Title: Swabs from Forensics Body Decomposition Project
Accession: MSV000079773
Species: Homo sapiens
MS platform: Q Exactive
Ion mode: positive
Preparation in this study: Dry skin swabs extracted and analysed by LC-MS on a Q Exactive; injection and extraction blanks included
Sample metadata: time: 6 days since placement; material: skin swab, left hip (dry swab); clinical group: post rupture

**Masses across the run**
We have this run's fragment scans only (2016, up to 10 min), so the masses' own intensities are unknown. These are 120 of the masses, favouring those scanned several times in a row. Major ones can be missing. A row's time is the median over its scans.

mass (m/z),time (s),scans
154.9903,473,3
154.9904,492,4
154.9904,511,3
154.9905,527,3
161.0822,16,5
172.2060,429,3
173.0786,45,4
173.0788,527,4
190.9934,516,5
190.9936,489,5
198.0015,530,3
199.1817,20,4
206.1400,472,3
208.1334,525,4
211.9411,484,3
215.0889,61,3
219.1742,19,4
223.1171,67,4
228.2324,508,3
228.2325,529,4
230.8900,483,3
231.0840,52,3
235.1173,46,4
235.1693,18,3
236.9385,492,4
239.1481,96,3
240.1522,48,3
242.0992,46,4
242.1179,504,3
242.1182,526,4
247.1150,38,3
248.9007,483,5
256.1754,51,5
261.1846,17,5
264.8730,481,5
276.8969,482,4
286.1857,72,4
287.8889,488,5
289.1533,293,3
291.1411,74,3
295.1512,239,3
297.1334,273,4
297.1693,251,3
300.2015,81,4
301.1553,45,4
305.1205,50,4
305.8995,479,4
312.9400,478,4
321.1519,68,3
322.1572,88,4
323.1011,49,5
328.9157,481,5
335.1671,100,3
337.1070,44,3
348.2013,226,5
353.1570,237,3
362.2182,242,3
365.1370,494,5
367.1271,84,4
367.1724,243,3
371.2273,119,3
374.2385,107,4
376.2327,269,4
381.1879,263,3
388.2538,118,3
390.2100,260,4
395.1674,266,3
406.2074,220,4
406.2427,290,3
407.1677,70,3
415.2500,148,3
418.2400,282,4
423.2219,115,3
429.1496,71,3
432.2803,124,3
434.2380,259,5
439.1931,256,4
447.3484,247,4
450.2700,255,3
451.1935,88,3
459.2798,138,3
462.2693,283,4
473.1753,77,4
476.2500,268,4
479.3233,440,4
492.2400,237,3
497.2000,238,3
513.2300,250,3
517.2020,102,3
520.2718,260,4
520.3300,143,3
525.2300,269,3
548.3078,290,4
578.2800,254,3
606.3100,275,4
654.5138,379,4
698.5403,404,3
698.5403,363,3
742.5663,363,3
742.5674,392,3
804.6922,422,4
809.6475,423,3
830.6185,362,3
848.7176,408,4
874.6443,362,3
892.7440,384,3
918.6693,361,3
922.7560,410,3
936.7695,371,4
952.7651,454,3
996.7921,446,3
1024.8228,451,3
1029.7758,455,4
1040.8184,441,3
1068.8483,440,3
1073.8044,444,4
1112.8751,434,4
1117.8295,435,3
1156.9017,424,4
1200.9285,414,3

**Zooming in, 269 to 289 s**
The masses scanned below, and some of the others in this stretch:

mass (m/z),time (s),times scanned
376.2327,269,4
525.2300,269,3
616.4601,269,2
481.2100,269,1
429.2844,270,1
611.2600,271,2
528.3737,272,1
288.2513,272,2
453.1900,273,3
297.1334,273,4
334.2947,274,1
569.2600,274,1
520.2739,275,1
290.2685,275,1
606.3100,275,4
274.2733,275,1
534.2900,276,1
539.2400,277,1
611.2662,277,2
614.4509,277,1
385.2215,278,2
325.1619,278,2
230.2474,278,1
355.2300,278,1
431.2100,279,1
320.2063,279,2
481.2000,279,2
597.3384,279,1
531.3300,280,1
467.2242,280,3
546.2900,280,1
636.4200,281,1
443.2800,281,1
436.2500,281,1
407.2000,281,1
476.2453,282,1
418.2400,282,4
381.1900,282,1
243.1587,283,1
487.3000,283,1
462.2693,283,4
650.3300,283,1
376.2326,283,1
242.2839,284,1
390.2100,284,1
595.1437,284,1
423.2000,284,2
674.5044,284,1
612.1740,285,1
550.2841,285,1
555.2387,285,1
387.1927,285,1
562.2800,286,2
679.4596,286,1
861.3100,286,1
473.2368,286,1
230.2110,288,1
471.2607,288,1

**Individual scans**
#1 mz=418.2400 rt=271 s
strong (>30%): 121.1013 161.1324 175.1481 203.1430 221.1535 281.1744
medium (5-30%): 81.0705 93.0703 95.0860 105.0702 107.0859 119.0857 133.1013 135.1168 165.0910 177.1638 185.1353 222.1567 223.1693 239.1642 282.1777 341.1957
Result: Likely formula C20H32O8 ([M+NH4]+, ion C20H36NO8+).
Peaks:
- 81.0705 C6H9+
- 93.0703 C7H9+
- 95.0860 C7H11+
- 105.0702 C8H9+
- 107.0859 C8H11+
- 119.0857 C9H11+
- 121.1013 C9H13+
- 135.1168 C10H15+
- 161.1324 C12H17+
- 165.0910 C10H13O2+
- 175.1481 C13H19+
- 177.1638 C13H21+
- 203.1430 C14H19O+
- 221.1535 C14H21O2+
- 223.1693 C14H23O2+
- 239.1642 C14H23O3+
- 281.1744 C16H25O4+
- 341.1957 C18H29O6+ (C2H7NO2 lost)

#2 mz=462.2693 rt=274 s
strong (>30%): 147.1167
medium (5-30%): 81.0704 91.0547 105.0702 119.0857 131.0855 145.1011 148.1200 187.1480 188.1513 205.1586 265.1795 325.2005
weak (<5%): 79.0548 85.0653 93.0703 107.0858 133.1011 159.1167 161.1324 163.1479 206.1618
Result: Likely formula C22H36O9 ([M+NH4]+, ion C22H40NO9+).
Peaks:
- 81.0704 C6H9+
- 85.0653 C5H9O+
- 91.0547 C7H7+
- 93.0703 C7H9+
- 105.0702 C8H9+
- 119.0857 C9H11+
- 131.0855 C10H11+
- 145.1011 C11H13+
- 147.1167 C11H15+
- 187.1480 C14H19+
- 205.1586 C14H21O+
- 265.1795 C16H25O3+
- 325.2005 C18H29O5+

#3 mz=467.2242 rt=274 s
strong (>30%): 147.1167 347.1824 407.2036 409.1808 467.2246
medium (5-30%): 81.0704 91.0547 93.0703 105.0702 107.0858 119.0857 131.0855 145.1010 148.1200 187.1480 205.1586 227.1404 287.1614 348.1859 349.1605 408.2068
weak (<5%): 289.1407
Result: Comes out with scan 2, and together they fit one molecule, C22H36O9, as [M+NH4]+ there and [M+Na]+ here. That would make the ion C22H36NaO9+.
Peaks:
- 81.0704 C6H9+
- 91.0547 C7H7+
- 93.0703 C7H9+
- 105.0702 C8H9+
- 107.0858 C8H11+
- 119.0857 C9H11+
- 131.0855 C10H11+
- 145.1010 C11H13+
- 147.1167 C11H15+
- 187.1480 C14H19+
- 205.1586 C14H21O+
- 227.1404 C14H20NaO+
- 287.1614 C16H24NaO3+
- 289.1407 C15H22NaO4+
- 347.1824 C18H28NaO5+
- 349.1605 C17H26NaO6+
- 407.2036 C20H32NaO7+ (C2H4O2 lost)
- 467.2246 C22H36NaO9+ (precursor)

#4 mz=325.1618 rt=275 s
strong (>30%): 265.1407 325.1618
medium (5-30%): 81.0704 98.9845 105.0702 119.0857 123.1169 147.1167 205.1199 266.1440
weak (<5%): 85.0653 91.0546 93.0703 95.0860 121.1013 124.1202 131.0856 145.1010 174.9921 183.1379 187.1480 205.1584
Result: Likely formula C15H26O6 ([M+Na]+, ion C15H26NaO6+).
Peaks:
- 81.0704 C6H9+
- 85.0653 C5H9O+
- 91.0546 C7H7+
- 93.0703 C7H9+
- 95.0860 C7H11+
- 105.0702 C8H9+
- 119.0857 C9H11+
- 121.1013 C9H13+
- 123.1169 C9H15+
- 131.0856 C10H11+
- 145.1010 C11H13+
- 147.1167 C11H15+
- 183.1379 C11H19O2+
- 187.1480 C14H19+
- 205.1199 C11H18NaO2+
- 265.1407 C13H22NaO4+ (C2H4O2 lost)
- 325.1618 C15H26NaO6+ (precursor)
Candidates for C15H26O6 [M+Na]+, with the chance of each:
- (3,6-diacetyloxy-2,4-dimethylheptyl) acetate, CC(=O)OCC(C)C(OC(C)=O)C(C)CC(C)OC(C)=O: 0.05
- [(3R,4S,6R)-4,6-diacetyloxy-7-methyloctan-3-yl] acetate, CCC(OC(C)=O)C(CC(OC(C)=O)C(C)C)OC(C)=O: 0.04
- CCCCCC(OC(C)=O)C(CCOC(C)=O)OC(C)=O (in silico): 0.03
- something else: 0.88

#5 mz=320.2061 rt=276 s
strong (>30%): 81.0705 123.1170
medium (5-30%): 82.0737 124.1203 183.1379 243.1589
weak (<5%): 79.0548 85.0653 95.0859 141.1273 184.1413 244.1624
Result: Comes out with scan 4, and the two masses fit one molecule, C15H26O6, as [M+Na]+ there and [M+NH4]+ here. So this ion is probably C15H30NO6+.
Peaks:
- 81.0705 C6H9+
- 85.0653 C5H9O+
- 123.1170 C9H15+
- 141.1273 C9H17O+
- 183.1379 C11H19O2+
- 243.1589 C13H23O4+ (C2H7NO2 lost)
Candidates for C15H26O6 [M+NH4]+, with the chance of each:
- 2,2-bis(acetyloxymethyl)heptyl acetate, CCCCCC(COC(C)=O)(COC(C)=O)COC(C)=O: 0.32
- (6,7-diacetyloxy-5-ethylheptyl) acetate, CCC(CCCCOC(C)=O)C(COC(C)=O)OC(C)=O: 0.04
- CCCCCCC(OC(C)=O)C(COC(C)=O)OC(C)=O (in silico): 0.04
- something else: 0.60

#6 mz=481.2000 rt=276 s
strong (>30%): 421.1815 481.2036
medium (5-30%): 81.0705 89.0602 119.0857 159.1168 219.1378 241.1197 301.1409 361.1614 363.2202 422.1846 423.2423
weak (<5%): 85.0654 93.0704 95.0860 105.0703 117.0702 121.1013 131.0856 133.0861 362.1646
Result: Likely formula C22H34O10 ([M+Na]+, ion C22H34NaO10+). This ion alone may not settle the call.
Peaks:
- 81.0705 C6H9+
- 85.0654 C5H9O+
- 89.0602 C4H9O2+
- 93.0704 C7H9+
- 95.0860 C7H11+
- 105.0703 C8H9+
- 117.0702 C9H9+
- 119.0857 C9H11+
- 121.1013 C9H13+
- 131.0856 C10H11+
- 159.1168 C12H15+
- 241.1197 C14H18NaO2+
- 301.1409 C16H22NaO4+
- 361.1614 C18H26NaO6+
- 363.2202 C21H31O5+
- 421.1815 C20H30NaO8+ (C2H4O2 lost)
- 481.2036 C22H34NaO10+ (precursor)

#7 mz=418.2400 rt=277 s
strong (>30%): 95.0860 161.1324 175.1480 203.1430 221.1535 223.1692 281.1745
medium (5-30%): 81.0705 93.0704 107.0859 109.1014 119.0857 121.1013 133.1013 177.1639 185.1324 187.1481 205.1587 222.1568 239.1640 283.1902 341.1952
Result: Likely formula C20H32O8 ([M+NH4]+, ion C20H36NO8+). A better scan would help confirm this.
Peaks:
- 81.0705 C6H9+
- 93.0704 C7H9+
- 95.0860 C7H11+
- 107.0859 C8H11+
- 109.1014 C8H13+
- 119.0857 C9H11+
- 121.1013 C9H13+
- 161.1324 C12H17+
- 175.1480 C13H19+
- 177.1639 C13H21+
- 185.1324 C14H17+
- 187.1481 C14H19+
- 203.1430 C14H19O+
- 205.1587 C14H21O+
- 221.1535 C14H21O2+
- 223.1692 C14H23O2+
- 239.1640 C14H23O3+
- 281.1745 C16H25O4+
- 283.1902 C16H27O4+
- 341.1952 C18H29O6+ (C2H7NO2 lost)

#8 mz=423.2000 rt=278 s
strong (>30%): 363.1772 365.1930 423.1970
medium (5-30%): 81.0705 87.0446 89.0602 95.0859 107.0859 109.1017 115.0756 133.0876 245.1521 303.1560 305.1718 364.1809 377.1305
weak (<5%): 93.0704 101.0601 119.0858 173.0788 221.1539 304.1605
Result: Likely formula C20H32O8 ([M+Na]+, ion C20H32NaO8+).
Peaks:
- 81.0705 C6H9+
- 87.0446 C4H7O2+
- 89.0602 C4H9O2+
- 93.0704 C7H9+
- 95.0859 C7H11+
- 101.0601 C5H9O2+
- 107.0859 C8H11+
- 109.1017 C8H13+
- 115.0756 C6H11O2+
- 119.0858 C9H11+
- 173.0788 C6H14NaO4+
- 221.1539 C14H21O2+
- 245.1521 C14H22NaO2+
- 303.1560 C16H24NaO4+
- 305.1718 C16H26NaO4+
- 363.1772 C18H28NaO6+ (C2H4O2 lost)
- 365.1930 C18H30NaO6+ (C2H2O2 lost)
- 423.1970 C20H32NaO8+ (precursor)

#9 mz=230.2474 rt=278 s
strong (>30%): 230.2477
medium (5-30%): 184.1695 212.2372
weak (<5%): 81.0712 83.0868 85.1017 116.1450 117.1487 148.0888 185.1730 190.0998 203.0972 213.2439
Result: Tentative composition C14H32NO+.

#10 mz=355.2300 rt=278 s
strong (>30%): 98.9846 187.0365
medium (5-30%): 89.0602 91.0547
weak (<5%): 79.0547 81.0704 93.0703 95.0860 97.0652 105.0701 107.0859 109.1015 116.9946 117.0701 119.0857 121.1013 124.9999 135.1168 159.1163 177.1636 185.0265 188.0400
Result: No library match. No confident formula. Fragments with one fitting formula: 91.0547 C7H7+, 89.0602 C4H9O2+.

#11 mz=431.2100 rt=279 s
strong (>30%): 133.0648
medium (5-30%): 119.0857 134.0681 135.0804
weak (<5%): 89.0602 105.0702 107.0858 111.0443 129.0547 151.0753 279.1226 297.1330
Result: Likely formula C24H30O7 ([M+H]+, ion C24H31O7+).
Peaks:
- 119.0857 C9H11+
- 133.0648 C9H9O+
- 135.0804 C9H11O+

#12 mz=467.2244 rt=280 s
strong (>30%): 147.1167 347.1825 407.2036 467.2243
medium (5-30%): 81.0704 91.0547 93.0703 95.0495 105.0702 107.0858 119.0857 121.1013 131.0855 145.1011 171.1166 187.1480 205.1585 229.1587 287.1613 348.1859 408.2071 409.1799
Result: Elutes with scan 2, and together they fit one molecule, C22H36O9, as [M+NH4]+ there and [M+Na]+ here. So this ion is probably C22H36NaO9+.
Peaks:
- 81.0704 C6H9+
- 91.0547 C7H7+
- 93.0703 C7H9+
- 95.0495 C6H7O+
- 105.0702 C8H9+
- 107.0858 C8H11+
- 119.0857 C9H11+
- 121.1013 C9H13+
- 131.0855 C10H11+
- 145.1011 C11H13+
- 147.1167 C11H15+
- 171.1166 C13H15+
- 187.1480 C14H19+
- 287.1613 C16H24NaO3+
- 347.1825 C18H28NaO5+
- 407.2036 C20H32NaO7+ (C2H4O2 lost)
- 467.2243 C22H36NaO9+ (precursor)

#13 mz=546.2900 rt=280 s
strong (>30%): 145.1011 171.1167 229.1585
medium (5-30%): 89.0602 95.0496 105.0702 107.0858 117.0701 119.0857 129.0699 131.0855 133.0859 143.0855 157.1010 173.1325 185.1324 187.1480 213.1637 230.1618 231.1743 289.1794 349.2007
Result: Likely formula C26H40O11 ([M+NH4]+, ion C26H44NO11+).
Peaks:
- 89.0602 C4H9O2+
- 95.0496 C6H7O+
- 105.0702 C8H9+
- 107.0858 C8H11+
- 117.0701 C9H9+
- 119.0857 C9H11+
- 129.0699 C10H9+
- 131.0855 C10H11+
- 143.0855 C11H11+
- 145.1011 C11H13+
- 157.1010 C12H13+
- 171.1167 C13H15+
- 173.1325 C13H17+
- 185.1324 C14H17+
- 187.1480 C14H19+
- 213.1637 C16H21+
- 229.1585 C16H21O+
- 231.1743 C16H23O+
- 289.1794 C18H25O3+
- 349.2007 C20H29O5+

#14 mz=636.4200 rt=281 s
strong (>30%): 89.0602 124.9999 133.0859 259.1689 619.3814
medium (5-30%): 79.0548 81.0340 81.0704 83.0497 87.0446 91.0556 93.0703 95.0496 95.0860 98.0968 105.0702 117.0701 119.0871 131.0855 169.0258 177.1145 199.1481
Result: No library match. Tentative formulas, best first: C32H63NO9P+, score 0.12. Fragments with one fitting formula: 131.0855 C10H11+, 119.0871 C9H11+, 117.0701 C9H9+, 105.0702 C8H9+, 98.0968 C6H12N+, 95.0860 C7H11+, 93.0703 C7H9+, 91.0556 C7H7+, 89.0602 C4H9O2+, 87.0446 C4H7O2+, 81.0704 C6H9+, 79.0548 C6H7+.

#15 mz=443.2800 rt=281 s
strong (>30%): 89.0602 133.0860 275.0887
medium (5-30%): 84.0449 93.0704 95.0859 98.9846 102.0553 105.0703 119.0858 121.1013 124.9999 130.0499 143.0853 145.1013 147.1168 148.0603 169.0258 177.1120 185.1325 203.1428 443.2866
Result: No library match. No confident formula. Fragments with one fitting formula: 147.1168 C11H15+, 145.1013 C11H13+, 130.0499 C5H8NO3+, 121.1013 C9H13+, 119.0858 C9H11+, 105.0703 C8H9+, 102.0553 C4H8NO2+, 95.0859 C7H11+, 93.0704 C7H9+, 89.0602 C4H9O2+, 84.0449 C4H6NO+.

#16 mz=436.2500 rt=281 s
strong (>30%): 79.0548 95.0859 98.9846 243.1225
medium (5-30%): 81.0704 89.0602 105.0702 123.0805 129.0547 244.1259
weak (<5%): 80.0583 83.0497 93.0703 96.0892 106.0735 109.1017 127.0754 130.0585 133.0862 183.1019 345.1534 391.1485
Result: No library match. No confident formula. Fragments with one fitting formula: 105.0702 C8H9+, 95.0859 C7H11+, 89.0602 C4H9O2+, 81.0704 C6H9+, 79.0548 C6H7+.

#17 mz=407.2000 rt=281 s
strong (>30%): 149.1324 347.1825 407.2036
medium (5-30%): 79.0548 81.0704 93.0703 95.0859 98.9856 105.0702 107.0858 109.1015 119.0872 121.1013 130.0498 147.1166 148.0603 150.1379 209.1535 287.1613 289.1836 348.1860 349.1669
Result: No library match. No confident formula. Fragments with one fitting formula: 149.1324 C11H17+, 130.0498 C5H8NO3+, 121.1013 C9H13+, 109.1015 C8H13+, 107.0858 C8H11+, 105.0702 C8H9+, 95.0859 C7H11+, 93.0703 C7H9+, 81.0704 C6H9+, 79.0548 C6H7+.

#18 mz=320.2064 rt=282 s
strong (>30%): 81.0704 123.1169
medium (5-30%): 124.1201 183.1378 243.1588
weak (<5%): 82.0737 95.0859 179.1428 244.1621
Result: Appears at about the same time as scan 4, and together they fit one molecule, C15H26O6, as [M+Na]+ there and [M+NH4]+ here. That would make the ion C15H30NO6+.
Peaks:
- 81.0704 C6H9+
- 123.1169 C9H15+
- 183.1378 C11H19O2+
- 243.1588 C13H23O4+ (C2H7NO2 lost)
Candidates for C15H26O6 [M+NH4]+, with the chance of each:
- 2,2-bis(acetyloxymethyl)heptyl acetate, CCCCCC(COC(C)=O)(COC(C)=O)COC(C)=O: 0.32
- (6,7-diacetyloxy-5-ethylheptyl) acetate, CCC(CCCCOC(C)=O)C(COC(C)=O)OC(C)=O: 0.04
- CCCCCCC(OC(C)=O)C(COC(C)=O)OC(C)=O (in silico): 0.04
- something else: 0.60

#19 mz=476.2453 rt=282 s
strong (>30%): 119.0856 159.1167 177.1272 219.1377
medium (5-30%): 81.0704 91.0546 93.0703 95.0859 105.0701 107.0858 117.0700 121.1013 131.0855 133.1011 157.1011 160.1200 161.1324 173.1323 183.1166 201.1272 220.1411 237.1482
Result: Appears at about the same time as scan 6, and together they fit one molecule, C22H34O10, as [M+Na]+ there and [M+NH4]+ here. That would make the ion C22H38NO10+.
Peaks:
- 81.0704 C6H9+
- 91.0546 C7H7+
- 93.0703 C7H9+
- 95.0859 C7H11+
- 105.0701 C8H9+
- 107.0858 C8H11+
- 117.0700 C9H9+
- 119.0856 C9H11+
- 121.1013 C9H13+
- 131.0855 C10H11+
- 157.1011 C12H13+
- 159.1167 C12H15+
- 161.1324 C12H17+
- 173.1323 C13H17+
- 177.1272 C12H17O+
- 183.1166 C14H15+
- 201.1272 C14H17O+
- 219.1377 C14H19O2+
- 237.1482 C14H21O3+

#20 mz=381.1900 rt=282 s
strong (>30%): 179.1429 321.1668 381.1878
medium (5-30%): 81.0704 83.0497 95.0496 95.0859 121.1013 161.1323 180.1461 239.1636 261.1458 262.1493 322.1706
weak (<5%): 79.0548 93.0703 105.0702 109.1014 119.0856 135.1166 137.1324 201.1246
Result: Likely formula C18H30O7 ([M+Na]+, ion C18H30NaO7+).
Peaks:
- 79.0548 C6H7+
- 81.0704 C6H9+
- 83.0497 C5H7O+
- 93.0703 C7H9+
- 95.0496 C6H7O+
- 95.0859 C7H11+
- 105.0702 C8H9+
- 109.1014 C8H13+
- 119.0856 C9H11+
- 121.1013 C9H13+
- 135.1166 C10H15+
- 137.1324 C10H17+
- 161.1323 C12H17+
- 179.1429 C12H19O+
- 201.1246 C12H18NaO+
- 261.1458 C14H22NaO3+
- 321.1668 C16H26NaO5+ (C2H4O2 lost)
- 381.1878 C18H30NaO7+ (precursor)

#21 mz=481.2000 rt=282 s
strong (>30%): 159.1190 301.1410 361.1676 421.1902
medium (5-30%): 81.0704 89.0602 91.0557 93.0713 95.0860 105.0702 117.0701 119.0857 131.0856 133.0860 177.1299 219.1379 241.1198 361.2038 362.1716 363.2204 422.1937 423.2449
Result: Likely formula C22H34O10 ([M+Na]+, ion C22H34NaO10+). This ion alone may not settle the call.
Peaks:
- 81.0704 C6H9+
- 89.0602 C4H9O2+
- 91.0557 C7H7+
- 93.0713 C7H9+
- 95.0860 C7H11+
- 105.0702 C8H9+
- 117.0701 C9H9+
- 119.0857 C9H11+
- 131.0856 C10H11+
- 241.1198 C14H18NaO2+
- 301.1410 C16H22NaO4+
- 361.1676 C20H25O6+
- 361.2038 C21H29O5+
- 363.2204 C21H31O5+

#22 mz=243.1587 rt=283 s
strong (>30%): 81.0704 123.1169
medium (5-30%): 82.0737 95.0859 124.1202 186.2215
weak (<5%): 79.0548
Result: Likely formula C13H22O4 ([M+H]+, ion C13H23O4+).
Peaks:
- 81.0704 C6H9+
- 95.0859 C7H11+
- 123.1169 C9H15+

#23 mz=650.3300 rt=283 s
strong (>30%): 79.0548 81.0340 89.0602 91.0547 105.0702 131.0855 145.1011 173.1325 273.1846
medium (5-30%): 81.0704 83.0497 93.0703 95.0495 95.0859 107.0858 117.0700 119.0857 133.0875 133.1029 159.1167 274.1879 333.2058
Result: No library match. Tentative formulas, best first: C30H53NO12P+, score 0.26. Fragments with one fitting formula: 145.1011 C11H13+, 131.0855 C10H11+, 119.0857 C9H11+, 117.0700 C9H9+, 107.0858 C8H11+, 105.0702 C8H9+, 95.0859 C7H11+, 93.0703 C7H9+, 91.0547 C7H7+, 89.0602 C4H9O2+, 81.0704 C6H9+, 79.0548 C6H7+.

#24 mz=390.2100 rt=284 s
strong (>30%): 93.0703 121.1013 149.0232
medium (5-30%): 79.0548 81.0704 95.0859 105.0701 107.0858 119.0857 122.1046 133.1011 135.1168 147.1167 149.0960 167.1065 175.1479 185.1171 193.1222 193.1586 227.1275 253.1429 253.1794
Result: Likely formula C18H28O8 ([M+NH4]+, ion C18H32NO8+).
Peaks:
- 79.0548 C6H7+
- 81.0704 C6H9+
- 93.0703 C7H9+
- 95.0859 C7H11+
- 105.0701 C8H9+
- 107.0858 C8H11+
- 119.0857 C9H11+
- 121.1013 C9H13+
- 135.1168 C10H15+
- 147.1167 C11H15+
- 149.0232 C8H5O3+
- 149.0960 C10H13O+
- 167.1065 C10H15O2+
- 175.1479 C13H19+
- 185.1171 C10H17O3+
- 193.1222 C12H17O2+
- 193.1586 C13H21O+
- 227.1275 C12H19O4+
- 253.1429 C14H21O4+
- 253.1794 C15H25O3+

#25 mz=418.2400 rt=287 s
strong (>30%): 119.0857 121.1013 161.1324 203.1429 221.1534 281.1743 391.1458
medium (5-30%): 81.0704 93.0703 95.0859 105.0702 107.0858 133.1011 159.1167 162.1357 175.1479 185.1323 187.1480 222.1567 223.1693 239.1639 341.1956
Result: Likely formula C20H32O8 ([M+NH4]+, ion C20H36NO8+).
Peaks:
- 81.0704 C6H9+
- 93.0703 C7H9+
- 95.0859 C7H11+
- 105.0702 C8H9+
- 107.0858 C8H11+
- 119.0857 C9H11+
- 121.1013 C9H13+
- 159.1167 C12H15+
- 161.1324 C12H17+
- 175.1479 C13H19+
- 185.1323 C14H17+
- 187.1480 C14H19+
- 203.1429 C14H19O+
- 221.1534 C14H21O2+
- 223.1693 C14H23O2+
- 239.1639 C14H23O3+
- 281.1743 C16H25O4+
- 341.1956 C18H29O6+ (C2H7NO2 lost)

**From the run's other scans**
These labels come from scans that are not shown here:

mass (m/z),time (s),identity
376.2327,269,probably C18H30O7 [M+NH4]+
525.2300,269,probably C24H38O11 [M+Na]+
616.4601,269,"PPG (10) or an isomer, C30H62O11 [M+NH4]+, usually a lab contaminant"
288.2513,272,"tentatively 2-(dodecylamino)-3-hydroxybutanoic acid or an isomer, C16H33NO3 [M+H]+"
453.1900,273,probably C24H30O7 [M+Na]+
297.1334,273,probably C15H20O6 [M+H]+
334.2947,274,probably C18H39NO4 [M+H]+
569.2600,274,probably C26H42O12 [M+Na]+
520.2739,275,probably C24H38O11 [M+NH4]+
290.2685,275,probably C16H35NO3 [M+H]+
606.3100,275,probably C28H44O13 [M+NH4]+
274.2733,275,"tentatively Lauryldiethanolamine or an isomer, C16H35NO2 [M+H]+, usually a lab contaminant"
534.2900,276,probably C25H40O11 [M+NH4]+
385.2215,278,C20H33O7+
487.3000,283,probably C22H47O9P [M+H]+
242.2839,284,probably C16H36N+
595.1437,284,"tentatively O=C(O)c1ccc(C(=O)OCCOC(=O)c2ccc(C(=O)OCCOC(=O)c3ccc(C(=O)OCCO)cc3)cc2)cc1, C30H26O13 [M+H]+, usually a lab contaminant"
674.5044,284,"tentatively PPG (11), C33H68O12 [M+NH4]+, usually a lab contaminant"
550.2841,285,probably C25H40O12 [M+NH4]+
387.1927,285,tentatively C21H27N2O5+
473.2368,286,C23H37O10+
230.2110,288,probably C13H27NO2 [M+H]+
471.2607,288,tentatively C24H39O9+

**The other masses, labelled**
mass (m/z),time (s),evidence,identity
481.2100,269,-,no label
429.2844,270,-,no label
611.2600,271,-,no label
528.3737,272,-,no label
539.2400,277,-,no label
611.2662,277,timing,probably [M+Na]+ of the molecule that gives 606.3100 (C28H44O13)
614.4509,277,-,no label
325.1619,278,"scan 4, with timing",probably [M+Na]+ of the molecule that gives 320.2063 (C15H26O6)
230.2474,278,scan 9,tentatively C14H32NO+
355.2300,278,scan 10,no label
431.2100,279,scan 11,probably C24H30O7 [M+H]+
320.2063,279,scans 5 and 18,probably C15H26O6 [M+NH4]+
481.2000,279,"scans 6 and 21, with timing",probably [M+Na]+ of the molecule that gives 476.2453 (C22H34O10)
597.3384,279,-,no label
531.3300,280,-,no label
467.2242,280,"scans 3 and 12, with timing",probably [M+Na]+ of the molecule that gives 462.2693 (C22H36O9)
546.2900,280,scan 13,probably C26H40O11 [M+NH4]+
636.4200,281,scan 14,no label
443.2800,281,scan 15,no label
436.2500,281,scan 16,no label
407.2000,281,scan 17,no label
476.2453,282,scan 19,probably C22H34O10 [M+NH4]+
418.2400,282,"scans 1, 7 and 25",probably C20H32O8 [M+NH4]+
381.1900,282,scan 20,probably C18H30O7 [M+Na]+
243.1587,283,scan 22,probably C13H22O4 [M+H]+
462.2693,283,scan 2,probably C22H36O9 [M+NH4]+
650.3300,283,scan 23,no label
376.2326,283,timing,probably [M+NH4]+ of the molecule that gives 381.1900 (C18H30O7)
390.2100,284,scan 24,probably C18H28O8 [M+NH4]+
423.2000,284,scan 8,probably C20H32O8 [M+Na]+
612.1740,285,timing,"probably [M+NH4]+ of the molecule that gives 595.1437 (C30H26O13), usually a lab contaminant"
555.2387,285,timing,probably [M+Na]+ of the molecule that gives 550.2841 (C25H40O12)
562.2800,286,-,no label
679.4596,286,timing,"probably [M+Na]+ of the molecule that gives 674.5044 (tentatively PPG (11)), usually a lab contaminant"
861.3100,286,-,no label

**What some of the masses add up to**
- At 275 s, 2 masses probably come from one molecule, C28H44O13: 606.3100 [M+NH4]+ and 611.2662 [M+Na]+.
- At 279 s, 2 masses probably come from one molecule, C15H26O6: 320.2063 [M+NH4]+ and 325.1619 [M+Na]+.
- At 282 s, 2 masses probably come from one molecule, C22H34O10: 476.2453 [M+NH4]+ and 481.2000 [M+Na]+.
- At 282 s, 2 masses probably come from one molecule, C18H30O7: 381.1900 [M+Na]+ and 376.2326 [M+NH4]+.
- At 283 s, 2 masses probably come from one molecule, C22H36O9: 462.2693 [M+NH4]+ and 467.2242 [M+Na]+.
- At 284 s, 2 masses probably come from one molecule, tentatively O=C(O)c1ccc(C(=O)OCCOC(=O)c2ccc(C(=O)OCCOC(=O)c3ccc(C(=O)OCCO)cc3)cc2)cc1 (C30H26O13), usually a lab contaminant: 595.1437 [M+H]+ and 612.1740 [M+NH4]+.
- At 284 s, 2 masses probably come from one molecule, tentatively PPG (11) (C33H68O12), usually a lab contaminant: 674.5044 [M+NH4]+ and 679.4596 [M+Na]+.
- At 285 s, 2 masses probably come from one molecule, C25H40O12: 550.2841 [M+NH4]+ and 555.2387 [M+Na]+.